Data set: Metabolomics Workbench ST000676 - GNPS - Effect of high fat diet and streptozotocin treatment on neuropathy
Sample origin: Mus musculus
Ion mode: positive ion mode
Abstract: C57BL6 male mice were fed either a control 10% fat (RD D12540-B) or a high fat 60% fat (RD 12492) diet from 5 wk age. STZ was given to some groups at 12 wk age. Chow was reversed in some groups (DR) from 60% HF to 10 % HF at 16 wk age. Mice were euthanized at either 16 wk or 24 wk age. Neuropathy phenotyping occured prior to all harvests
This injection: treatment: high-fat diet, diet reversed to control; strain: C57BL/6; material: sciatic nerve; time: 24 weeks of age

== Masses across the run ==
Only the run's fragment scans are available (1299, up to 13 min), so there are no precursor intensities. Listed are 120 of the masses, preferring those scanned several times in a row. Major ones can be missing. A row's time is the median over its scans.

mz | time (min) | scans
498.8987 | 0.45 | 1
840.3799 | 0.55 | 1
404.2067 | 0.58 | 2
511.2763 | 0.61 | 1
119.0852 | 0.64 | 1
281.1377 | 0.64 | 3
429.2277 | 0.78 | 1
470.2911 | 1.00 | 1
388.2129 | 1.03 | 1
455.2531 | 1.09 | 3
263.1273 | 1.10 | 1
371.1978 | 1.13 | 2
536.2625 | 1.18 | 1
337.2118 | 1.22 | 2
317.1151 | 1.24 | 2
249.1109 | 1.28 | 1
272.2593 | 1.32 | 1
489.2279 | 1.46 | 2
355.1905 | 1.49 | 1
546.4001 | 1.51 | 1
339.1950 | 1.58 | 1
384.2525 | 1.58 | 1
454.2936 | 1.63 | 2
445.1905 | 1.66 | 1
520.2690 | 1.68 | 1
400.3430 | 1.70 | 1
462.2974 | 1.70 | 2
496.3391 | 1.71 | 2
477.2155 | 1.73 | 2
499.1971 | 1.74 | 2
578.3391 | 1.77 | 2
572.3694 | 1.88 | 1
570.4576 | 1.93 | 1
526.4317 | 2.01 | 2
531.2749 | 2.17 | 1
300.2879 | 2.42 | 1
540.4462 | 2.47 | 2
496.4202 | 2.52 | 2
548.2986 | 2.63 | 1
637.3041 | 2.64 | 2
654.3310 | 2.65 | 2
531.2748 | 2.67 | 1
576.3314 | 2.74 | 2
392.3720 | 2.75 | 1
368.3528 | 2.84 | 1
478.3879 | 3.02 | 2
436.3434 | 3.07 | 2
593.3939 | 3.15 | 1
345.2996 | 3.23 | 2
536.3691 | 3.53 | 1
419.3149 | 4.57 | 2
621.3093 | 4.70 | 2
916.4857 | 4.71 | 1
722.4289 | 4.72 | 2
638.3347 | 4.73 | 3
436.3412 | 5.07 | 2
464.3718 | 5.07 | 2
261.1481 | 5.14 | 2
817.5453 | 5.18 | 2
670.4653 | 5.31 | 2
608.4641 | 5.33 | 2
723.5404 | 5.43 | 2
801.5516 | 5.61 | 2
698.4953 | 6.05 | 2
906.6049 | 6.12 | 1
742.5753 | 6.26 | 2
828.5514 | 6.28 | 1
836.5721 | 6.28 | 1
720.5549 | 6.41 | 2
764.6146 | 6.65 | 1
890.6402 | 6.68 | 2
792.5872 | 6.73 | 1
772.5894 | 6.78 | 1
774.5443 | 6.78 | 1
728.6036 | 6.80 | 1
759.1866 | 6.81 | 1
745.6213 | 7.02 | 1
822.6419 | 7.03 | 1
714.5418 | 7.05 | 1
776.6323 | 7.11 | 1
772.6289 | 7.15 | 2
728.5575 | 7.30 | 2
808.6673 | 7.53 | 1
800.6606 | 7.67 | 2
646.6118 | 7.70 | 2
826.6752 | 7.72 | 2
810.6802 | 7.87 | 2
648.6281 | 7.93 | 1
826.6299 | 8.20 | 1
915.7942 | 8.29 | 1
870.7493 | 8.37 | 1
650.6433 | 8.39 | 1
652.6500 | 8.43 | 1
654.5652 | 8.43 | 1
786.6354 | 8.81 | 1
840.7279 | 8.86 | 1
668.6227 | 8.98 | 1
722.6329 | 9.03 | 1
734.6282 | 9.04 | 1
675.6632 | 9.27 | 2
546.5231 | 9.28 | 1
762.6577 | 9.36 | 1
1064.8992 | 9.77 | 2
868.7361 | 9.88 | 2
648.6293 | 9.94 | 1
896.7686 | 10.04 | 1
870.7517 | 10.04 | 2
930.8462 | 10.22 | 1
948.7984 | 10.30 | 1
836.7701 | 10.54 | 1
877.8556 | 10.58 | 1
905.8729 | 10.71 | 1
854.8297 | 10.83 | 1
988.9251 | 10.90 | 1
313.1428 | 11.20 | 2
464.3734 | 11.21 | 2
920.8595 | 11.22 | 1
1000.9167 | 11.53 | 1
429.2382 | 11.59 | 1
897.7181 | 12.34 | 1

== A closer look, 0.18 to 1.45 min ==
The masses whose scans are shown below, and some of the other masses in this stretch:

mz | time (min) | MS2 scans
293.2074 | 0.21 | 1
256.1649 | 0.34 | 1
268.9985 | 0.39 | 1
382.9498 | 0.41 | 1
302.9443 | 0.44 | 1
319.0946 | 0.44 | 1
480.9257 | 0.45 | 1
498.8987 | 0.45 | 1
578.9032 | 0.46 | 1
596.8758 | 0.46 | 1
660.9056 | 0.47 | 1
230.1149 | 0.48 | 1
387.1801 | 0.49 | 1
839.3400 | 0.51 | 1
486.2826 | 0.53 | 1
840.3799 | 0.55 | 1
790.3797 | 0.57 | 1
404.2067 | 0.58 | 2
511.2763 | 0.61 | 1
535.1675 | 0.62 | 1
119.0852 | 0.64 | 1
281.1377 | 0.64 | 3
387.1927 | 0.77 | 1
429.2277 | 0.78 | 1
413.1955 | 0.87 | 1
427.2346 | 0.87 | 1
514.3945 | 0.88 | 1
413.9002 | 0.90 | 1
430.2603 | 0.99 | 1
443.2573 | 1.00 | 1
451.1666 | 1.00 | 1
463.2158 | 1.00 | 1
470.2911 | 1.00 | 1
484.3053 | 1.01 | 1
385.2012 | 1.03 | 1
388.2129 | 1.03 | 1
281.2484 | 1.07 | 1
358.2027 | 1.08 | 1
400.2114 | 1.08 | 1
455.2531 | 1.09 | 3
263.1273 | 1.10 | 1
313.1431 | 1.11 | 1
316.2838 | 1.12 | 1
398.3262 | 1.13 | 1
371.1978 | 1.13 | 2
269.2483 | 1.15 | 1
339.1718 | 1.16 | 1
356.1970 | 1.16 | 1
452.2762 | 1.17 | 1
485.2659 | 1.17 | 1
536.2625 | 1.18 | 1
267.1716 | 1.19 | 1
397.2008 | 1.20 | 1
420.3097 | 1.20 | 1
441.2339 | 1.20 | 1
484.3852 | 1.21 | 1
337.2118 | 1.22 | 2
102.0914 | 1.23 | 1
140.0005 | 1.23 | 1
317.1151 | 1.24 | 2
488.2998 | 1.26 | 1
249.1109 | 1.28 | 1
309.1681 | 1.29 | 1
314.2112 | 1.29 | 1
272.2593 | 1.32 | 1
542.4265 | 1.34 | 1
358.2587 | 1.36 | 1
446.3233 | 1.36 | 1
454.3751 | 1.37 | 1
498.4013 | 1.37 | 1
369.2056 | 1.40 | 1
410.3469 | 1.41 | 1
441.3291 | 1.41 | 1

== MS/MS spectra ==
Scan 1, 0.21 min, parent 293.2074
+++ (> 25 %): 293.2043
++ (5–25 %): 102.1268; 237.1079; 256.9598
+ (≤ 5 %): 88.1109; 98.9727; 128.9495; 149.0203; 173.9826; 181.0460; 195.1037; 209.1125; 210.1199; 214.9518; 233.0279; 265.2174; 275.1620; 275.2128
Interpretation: By mass alone: 102.1268 C6H16N+, 88.1109 C5H14N+. No formula scored well. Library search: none.

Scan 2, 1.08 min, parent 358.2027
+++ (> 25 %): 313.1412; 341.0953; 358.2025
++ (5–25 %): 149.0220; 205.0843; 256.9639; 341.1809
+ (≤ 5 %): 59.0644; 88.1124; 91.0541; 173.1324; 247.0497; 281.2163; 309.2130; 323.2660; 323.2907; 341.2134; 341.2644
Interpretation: By mass alone: 173.1324 C13H17+, 91.0541 C7H7+, 88.1124 C5H14N+. No formula scored well. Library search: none.

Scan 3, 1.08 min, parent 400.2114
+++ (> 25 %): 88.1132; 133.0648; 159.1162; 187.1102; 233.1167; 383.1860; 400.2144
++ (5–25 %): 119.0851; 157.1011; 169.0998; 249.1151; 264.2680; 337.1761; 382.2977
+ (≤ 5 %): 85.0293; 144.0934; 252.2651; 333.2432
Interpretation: Ion formula probably C23H30NO5+. A better scan would help confirm this. (p = 0.71).
Peak assignments: m/z 119.0851 C9H11+; m/z 133.0648 C9H9O+; m/z 157.1011 C12H13+; m/z 159.1162 C12H15+; m/z 233.1167 C14H17O3+; m/z 383.1860 C23H27O5+; m/z 400.2144 C23H30NO5+ precursor

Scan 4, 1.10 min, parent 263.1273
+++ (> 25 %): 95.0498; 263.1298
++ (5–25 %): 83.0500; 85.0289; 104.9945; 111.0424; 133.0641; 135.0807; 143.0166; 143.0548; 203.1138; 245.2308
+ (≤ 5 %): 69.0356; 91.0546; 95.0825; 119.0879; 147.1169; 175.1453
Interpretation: By mass alone: 147.1169 C11H15+, 135.0807 C9H11O+, 95.0498 C6H7O+, 91.0546 C7H7+, 85.0289 C4H5O2+. Commonly read as 91.0546 (benzyl or tropylium), though other structures fit. No formula scored well. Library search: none.

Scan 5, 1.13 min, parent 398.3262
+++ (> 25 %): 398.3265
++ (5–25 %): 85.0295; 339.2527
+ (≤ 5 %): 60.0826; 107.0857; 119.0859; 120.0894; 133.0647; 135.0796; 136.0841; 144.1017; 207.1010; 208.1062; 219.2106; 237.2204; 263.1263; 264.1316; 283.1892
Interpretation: acylcarnitine; CAR 16:1; C23H43NO4; [M+H]+. The chain is known only by its carbons and double bonds.
Peak assignments: m/z 107.0857 C8H11+; m/z 119.0859 C9H11+; m/z 133.0647 C9H9O+; m/z 135.0796 C9H11O+; m/z 144.1017 C7H14NO2+; m/z 207.1010 C12H15O3+; m/z 219.2106 C16H27+; m/z 237.2204 C16H29O+; m/z 283.1892 C16H27O4+; m/z 339.2527 C20H35O4+; m/z 398.3265 C23H44NO4+ precursor

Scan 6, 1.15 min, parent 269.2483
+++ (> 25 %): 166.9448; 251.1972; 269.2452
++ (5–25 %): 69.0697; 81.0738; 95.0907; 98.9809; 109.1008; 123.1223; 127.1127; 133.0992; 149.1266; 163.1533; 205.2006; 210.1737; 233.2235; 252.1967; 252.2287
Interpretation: Ion formula probably C17H33O2+. A better scan would help confirm this.

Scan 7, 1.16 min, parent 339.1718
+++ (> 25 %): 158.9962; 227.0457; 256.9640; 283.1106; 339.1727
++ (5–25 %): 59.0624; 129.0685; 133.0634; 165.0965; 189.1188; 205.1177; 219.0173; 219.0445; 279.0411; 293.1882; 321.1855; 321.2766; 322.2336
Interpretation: Neutral losses: C4H8 to 283.1106. No formula scored well. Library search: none.

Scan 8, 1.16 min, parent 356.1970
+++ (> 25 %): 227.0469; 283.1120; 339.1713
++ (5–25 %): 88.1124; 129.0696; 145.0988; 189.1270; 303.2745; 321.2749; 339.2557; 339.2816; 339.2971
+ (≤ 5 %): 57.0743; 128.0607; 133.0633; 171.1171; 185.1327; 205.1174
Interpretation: Neutral losses: NH3 to 339.1713. By mass alone: 129.0696 C10H9+, 88.1124 C5H14N+. No formula scored well. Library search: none.

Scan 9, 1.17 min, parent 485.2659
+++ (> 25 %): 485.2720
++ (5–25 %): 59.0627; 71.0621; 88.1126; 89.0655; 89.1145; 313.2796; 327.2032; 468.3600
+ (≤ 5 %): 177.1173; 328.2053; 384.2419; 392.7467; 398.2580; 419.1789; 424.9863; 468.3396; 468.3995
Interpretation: By mass alone: 88.1126 C5H14N+. No formula scored well. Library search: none.

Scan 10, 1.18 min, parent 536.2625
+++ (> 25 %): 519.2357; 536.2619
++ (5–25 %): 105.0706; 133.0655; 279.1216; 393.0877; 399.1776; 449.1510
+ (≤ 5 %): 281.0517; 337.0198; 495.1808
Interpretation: Neutral losses: NH3 to 519.2357. Candidate ion formulas, none certain: C31H38NO7+, score 0.78; C29H39NNaO7+, score 0.09. Assuming C31H38NO7+: fragments: 519.2357 C31H35O7+, 399.1776 C23H27O6+, 279.1216 C15H19O5+, 133.0655 C9H9O+, 105.0706 C8H9+. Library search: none.

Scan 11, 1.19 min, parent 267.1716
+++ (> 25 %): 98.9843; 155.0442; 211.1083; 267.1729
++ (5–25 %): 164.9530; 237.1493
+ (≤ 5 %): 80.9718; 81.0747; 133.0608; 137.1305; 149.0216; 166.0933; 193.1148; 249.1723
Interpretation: [M+H]+ of C12H27O4P, probably Tributyl phosphate, CCCCOP(=O)(OCCCC)OCCCC. (p = 0.71). Class: Organic phosphoric acids and derivatives. A better scan would help confirm this.
Peak assignments: m/z 98.9843 H4O4P+; m/z 211.1083 C8H20O4P+ (piece *OP(=O)(OCCCC)OCCCC); m/z 267.1729 C12H28O4P+ precursor
Chance of each structure for C12H27O4P [M+H]+: Tributyl phosphate, CCCCOP(=O)(OCCCC)OCCCC: 71%; Triisobutyl phosphate, CC(C)COP(=O)(OCC(C)C)OCC(C)C: 5%; something else: 24%

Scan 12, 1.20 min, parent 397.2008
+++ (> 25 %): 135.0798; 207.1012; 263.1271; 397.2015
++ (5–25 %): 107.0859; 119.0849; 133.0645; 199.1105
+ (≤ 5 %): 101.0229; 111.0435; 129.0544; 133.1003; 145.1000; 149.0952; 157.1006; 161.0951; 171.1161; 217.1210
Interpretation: Ion formula probably C24H29O5+. (p = 0.58).
Peak assignments: m/z 101.0229 C4H5O3+; m/z 107.0859 C8H11+; m/z 111.0435 C6H7O2+; m/z 119.0849 C9H11+; m/z 129.0544 C6H9O3+; m/z 133.0645 C9H9O+; m/z 133.1003 C10H13+; m/z 135.0798 C9H11O+; m/z 145.1000 C11H13+; m/z 149.0952 C10H13O+; m/z 157.1006 C12H13+; m/z 161.0951 C11H13O+; m/z 171.1161 C13H15+; m/z 199.1105 C14H15O+; m/z 207.1012 C12H15O3+; m/z 217.1210 C14H17O2+; m/z 263.1271 C15H19O4+; m/z 397.2015 C24H29O5+ precursor
Chance of each structure for C24H30O6 [M+H-H2O]+: Dimethyldibenzylidene sorbitol, Cc1ccc(C2OC3COC(c4ccc(C)c(C)c4)OC3C(C(O)CO)O2)cc1C: 10%; Cc1cc(C)cc(C2OC3COC(c4cc(C)cc(C)c4)OC3C(C(O)CO)O2)c1: 3%; something else: 87%

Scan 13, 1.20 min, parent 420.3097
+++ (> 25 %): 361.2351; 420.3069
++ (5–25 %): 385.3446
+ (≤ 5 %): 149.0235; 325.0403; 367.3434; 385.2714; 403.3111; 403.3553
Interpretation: Appears at about the same time as scan 5, and the two masses fit one molecule, C23H43NO4, as [M+H]+ there and [M+Na]+ here. That would make the ion C23H43NNaO4+.
Peak assignments: m/z 361.2351 C20H34NaO4+; m/z 420.3069 C23H43NNaO4+ precursor

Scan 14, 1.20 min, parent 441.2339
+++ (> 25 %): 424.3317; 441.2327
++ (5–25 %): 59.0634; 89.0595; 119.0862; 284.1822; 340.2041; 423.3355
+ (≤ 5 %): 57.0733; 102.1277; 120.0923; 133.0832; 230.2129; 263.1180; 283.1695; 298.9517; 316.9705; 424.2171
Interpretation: By mass alone: 119.0862 C9H11+, 89.0595 C4H9O2+. No formula scored well. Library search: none.

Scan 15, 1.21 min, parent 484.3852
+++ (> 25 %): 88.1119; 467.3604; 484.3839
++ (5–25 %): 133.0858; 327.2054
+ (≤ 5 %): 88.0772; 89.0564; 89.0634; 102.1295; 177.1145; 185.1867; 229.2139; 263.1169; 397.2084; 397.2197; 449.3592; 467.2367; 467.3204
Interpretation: Ion formula probably C24H54NO8+. A better scan would help confirm this.

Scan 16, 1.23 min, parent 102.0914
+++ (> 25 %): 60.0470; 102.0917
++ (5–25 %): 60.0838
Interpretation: Ion formula probably C5H12NO+.

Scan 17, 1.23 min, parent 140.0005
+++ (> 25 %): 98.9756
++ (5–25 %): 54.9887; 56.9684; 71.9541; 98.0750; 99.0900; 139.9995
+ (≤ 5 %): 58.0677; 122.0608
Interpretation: Reads as inorganic or metal-containing ion. (p = 0.80)

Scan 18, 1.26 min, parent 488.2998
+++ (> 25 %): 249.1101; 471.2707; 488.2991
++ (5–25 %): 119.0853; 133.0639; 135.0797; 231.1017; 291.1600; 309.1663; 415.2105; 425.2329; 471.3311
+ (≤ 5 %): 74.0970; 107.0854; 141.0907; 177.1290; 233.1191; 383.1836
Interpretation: Ion formula probably C28H42NO6+. (p = 0.89).
Peak assignments: m/z 119.0853 C9H11+; m/z 133.0639 C9H9O+; m/z 135.0797 C9H11O+; m/z 141.0907 C8H13O2+; m/z 231.1017 C14H15O3+; m/z 291.1600 C17H23O4+; m/z 415.2105 C24H31O6+; m/z 425.2329 C26H33O5+; m/z 471.2707 C28H39O6+; m/z 488.2991 C28H42NO6+ precursor

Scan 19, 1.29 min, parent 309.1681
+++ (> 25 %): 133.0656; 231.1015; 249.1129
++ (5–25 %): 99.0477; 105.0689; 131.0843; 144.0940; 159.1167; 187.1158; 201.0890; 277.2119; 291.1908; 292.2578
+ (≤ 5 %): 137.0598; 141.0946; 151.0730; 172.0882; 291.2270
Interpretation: Ion formula probably C17H25O5+. A better scan would help confirm this. (p = 0.69).
Peak assignments: m/z 105.0689 C8H9+; m/z 137.0598 C8H9O2+; m/z 159.1167 C12H15+; m/z 231.1015 C14H15O3+; m/z 249.1129 C14H17O4+

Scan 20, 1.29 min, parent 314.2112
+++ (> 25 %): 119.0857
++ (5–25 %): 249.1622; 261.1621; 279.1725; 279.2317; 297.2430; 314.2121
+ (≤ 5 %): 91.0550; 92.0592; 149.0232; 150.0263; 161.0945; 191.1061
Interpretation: C20H28NO2+; most likely C20H24O2 as [M+NH4]+. No structure assigned. (p = 0.79).
Peak assignments: m/z 91.0550 C7H7+; m/z 119.0857 C9H11+; m/z 249.1622 C19H21+; m/z 261.1621 C20H21+; m/z 279.1725 C20H23O+; m/z 314.2121 C20H28NO2+ precursor

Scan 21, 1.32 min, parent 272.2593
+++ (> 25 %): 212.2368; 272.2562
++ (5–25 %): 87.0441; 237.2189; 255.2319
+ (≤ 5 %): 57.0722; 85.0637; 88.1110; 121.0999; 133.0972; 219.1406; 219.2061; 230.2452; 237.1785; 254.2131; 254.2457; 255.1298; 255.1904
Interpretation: Ion formula probably C16H34NO2+. A better scan would help confirm this. (p = 0.71).
Peak assignments: m/z 87.0441 C4H7O2+; m/z 212.2368 C14H30N+; m/z 255.2319 C16H31O2+; m/z 272.2562 C16H34NO2+ precursor
Chance of each structure for C16H33NO2 [M+H]+: N-dodecyl-N-(2-hydroxyethyl)acetamide, CCCCCCCCCCCCN(CCO)C(C)=O: 40%; something else: 60%

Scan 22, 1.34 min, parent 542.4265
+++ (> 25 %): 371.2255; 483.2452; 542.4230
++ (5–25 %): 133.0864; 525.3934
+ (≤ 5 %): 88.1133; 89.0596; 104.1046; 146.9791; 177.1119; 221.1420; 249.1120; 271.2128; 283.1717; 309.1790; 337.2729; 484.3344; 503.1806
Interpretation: Ion formula probably C27H60NO9+. A better scan would help confirm this.

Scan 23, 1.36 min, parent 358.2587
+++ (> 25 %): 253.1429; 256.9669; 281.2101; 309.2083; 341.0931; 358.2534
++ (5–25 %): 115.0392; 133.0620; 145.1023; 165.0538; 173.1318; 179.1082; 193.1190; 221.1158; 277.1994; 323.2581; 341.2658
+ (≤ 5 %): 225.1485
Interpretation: Ion formula probably C19H36NO5+. This spectrum alone may not be enough to confirm it.

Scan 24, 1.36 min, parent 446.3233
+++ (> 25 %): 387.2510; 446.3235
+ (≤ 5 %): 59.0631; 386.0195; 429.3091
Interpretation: A weak lead: CAR 18:2, C25H45NO4, [M+Na]+. A better scan would help confirm this. (p = 0.68).
Peak assignments: m/z 387.2510 C22H36NaO4+; m/z 446.3235 C25H45NNaO4+ precursor

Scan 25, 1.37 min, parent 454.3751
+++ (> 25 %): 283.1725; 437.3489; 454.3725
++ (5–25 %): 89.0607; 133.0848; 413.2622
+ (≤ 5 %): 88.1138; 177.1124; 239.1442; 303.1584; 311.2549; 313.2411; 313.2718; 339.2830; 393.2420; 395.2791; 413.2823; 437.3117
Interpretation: Ion formula probably C23H52NO7+. A better scan would help confirm this.

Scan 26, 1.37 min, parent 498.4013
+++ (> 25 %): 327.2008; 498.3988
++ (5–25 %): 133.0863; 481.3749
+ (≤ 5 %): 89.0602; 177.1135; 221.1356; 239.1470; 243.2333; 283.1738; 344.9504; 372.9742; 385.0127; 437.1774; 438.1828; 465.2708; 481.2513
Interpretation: C25H56NO8+; most likely C25H52O8 as [M+NH4]+. No structure assigned. (p = 0.97). Class: Organooxygen compounds.
Peak assignments: m/z 89.0602 C4H9O2+; m/z 133.0863 C6H13O3+; m/z 177.1135 C11H15NO+•; m/z 283.1738 C12H27O7+; m/z 327.2008 C14H31O8+; m/z 481.3749 C25H53O8+; m/z 498.3988 C25H56NO8+ precursor

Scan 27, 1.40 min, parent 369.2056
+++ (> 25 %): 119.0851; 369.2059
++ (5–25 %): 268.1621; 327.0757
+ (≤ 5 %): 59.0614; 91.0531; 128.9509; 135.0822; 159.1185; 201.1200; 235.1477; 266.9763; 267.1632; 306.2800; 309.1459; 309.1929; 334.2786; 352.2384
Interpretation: Ion formula probably C23H29O4+. A better scan would help confirm this. (p = 0.79).
Peak assignments: m/z 91.0531 C7H7+; m/z 119.0851 C9H11+; m/z 235.1477 C18H19+; m/z 369.2059 C23H29O4+ precursor

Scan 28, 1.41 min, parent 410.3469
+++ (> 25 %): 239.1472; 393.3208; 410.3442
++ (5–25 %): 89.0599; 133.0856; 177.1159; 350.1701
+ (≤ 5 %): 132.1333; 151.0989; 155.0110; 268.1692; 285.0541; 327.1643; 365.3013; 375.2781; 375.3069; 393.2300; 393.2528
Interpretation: [M+NH4]+ of C21H44O6; a weak lead is 2-[2-[2-[2-(2-undecoxyethoxy)ethoxy]ethoxy]ethoxy]ethanol, CCCCCCCCCCCOCCOCCOCCOCCOCCO or something close to it. (p = 0.55). Class: Organooxygen compounds.
Peak assignments: m/z 239.1472 C10H23O6+; m/z 393.3208 C21H45O6+; m/z 410.3442 C21H48NO6+ precursor

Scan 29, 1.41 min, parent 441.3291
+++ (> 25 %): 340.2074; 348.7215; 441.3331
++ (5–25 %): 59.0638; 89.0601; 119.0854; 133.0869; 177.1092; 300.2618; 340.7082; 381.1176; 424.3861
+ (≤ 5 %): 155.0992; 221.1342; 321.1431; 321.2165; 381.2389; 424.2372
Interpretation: By mass alone: 119.0854 C9H11+, 89.0601 C4H9O2+. Commonly read as 89.0601 (polyethylene glycol unit), though other structures fit. No formula scored well. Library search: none.

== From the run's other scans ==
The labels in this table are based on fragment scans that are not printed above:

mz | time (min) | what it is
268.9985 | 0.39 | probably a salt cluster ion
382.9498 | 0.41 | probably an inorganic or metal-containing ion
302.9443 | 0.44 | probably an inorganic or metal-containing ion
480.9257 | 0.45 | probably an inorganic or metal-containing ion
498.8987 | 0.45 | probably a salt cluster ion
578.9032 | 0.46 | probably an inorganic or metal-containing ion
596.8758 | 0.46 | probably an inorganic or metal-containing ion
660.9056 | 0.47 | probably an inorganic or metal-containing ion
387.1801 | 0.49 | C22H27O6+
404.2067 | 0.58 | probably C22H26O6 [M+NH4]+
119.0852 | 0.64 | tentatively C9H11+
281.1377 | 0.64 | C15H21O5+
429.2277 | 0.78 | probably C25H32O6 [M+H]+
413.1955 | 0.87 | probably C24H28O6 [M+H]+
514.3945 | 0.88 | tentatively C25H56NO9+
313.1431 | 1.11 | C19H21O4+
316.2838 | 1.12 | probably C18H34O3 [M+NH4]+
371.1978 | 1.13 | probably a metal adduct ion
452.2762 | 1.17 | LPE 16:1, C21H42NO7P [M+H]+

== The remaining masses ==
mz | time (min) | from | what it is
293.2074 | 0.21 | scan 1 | unknown
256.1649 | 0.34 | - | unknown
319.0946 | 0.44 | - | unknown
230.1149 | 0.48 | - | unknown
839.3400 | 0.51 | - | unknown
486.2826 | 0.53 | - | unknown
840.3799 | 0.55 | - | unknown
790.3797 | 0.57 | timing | probably [2M+NH4]+ of the molecule that gives 404.2067 (C22H26O6)
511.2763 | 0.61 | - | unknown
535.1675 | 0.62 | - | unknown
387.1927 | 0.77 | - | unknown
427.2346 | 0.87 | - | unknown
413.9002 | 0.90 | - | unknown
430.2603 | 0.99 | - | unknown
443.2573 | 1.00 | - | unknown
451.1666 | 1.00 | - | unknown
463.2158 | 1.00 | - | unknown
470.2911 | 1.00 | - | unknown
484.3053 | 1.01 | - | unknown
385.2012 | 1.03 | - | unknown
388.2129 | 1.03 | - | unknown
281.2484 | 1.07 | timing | probably [M+H-H2O]+ of the molecule that gives 316.2838 (C18H34O3)
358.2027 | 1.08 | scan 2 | unknown
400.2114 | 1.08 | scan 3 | tentatively C23H30NO5+
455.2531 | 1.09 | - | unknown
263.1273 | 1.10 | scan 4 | unknown
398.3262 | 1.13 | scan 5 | CAR 16:1, C23H43NO4 [M+H]+
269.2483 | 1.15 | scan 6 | tentatively C17H33O2+
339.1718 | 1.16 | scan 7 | unknown
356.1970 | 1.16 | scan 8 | unknown
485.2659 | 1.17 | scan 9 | unknown
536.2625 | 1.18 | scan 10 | unknown
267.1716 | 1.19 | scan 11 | likely Tributyl phosphate, C12H27O4P [M+H]+, usually a lab contaminant
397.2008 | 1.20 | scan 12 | tentatively C24H29O5+
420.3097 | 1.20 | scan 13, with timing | probably [M+Na]+ of the molecule that gives 398.3262 (CAR 16:1)
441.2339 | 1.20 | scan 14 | unknown
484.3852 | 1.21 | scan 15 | tentatively C24H54NO8+
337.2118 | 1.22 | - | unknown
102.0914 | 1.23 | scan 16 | tentatively C5H12NO+
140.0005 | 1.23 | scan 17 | probably an inorganic or metal-containing ion
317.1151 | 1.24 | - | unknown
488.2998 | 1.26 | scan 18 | tentatively C28H42NO6+
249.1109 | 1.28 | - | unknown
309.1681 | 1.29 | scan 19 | tentatively C17H25O5+
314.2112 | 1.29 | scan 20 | probably C20H24O2 [M+NH4]+
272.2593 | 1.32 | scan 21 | tentatively C16H34NO2+
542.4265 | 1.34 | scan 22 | tentatively C27H60NO9+
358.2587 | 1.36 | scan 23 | tentatively C19H36NO5+
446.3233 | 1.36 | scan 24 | tentatively CAR 18:2, C25H45NO4 [M+Na]+
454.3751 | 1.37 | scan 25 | tentatively C23H52NO7+
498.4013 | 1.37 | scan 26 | probably C25H52O8 [M+NH4]+
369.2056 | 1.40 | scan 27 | tentatively C23H29O4+
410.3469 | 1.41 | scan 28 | tentatively 2-[2-[2-[2-(2-undecoxyethoxy)ethoxy]ethoxy]ethoxy]ethanol or an isomer, C21H44O6 [M+NH4]+, usually a lab contaminant
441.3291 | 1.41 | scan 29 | unknown

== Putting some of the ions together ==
- At 0.58 min, 2 masses probably come from one molecule, C22H26O6: 404.2067 [M+NH4]+ and 790.3797 [2M+NH4]+.
- At 1.12 min, 2 masses probably come from one molecule, C18H34O3: 316.2838 [M+NH4]+ and 281.2484 [M+H-H2O]+.
- At 1.13 min, 2 masses probably come from one molecule, CAR 16:1 (C23H43NO4): 398.3262 [M+H]+ and 420.3097 [M+Na]+.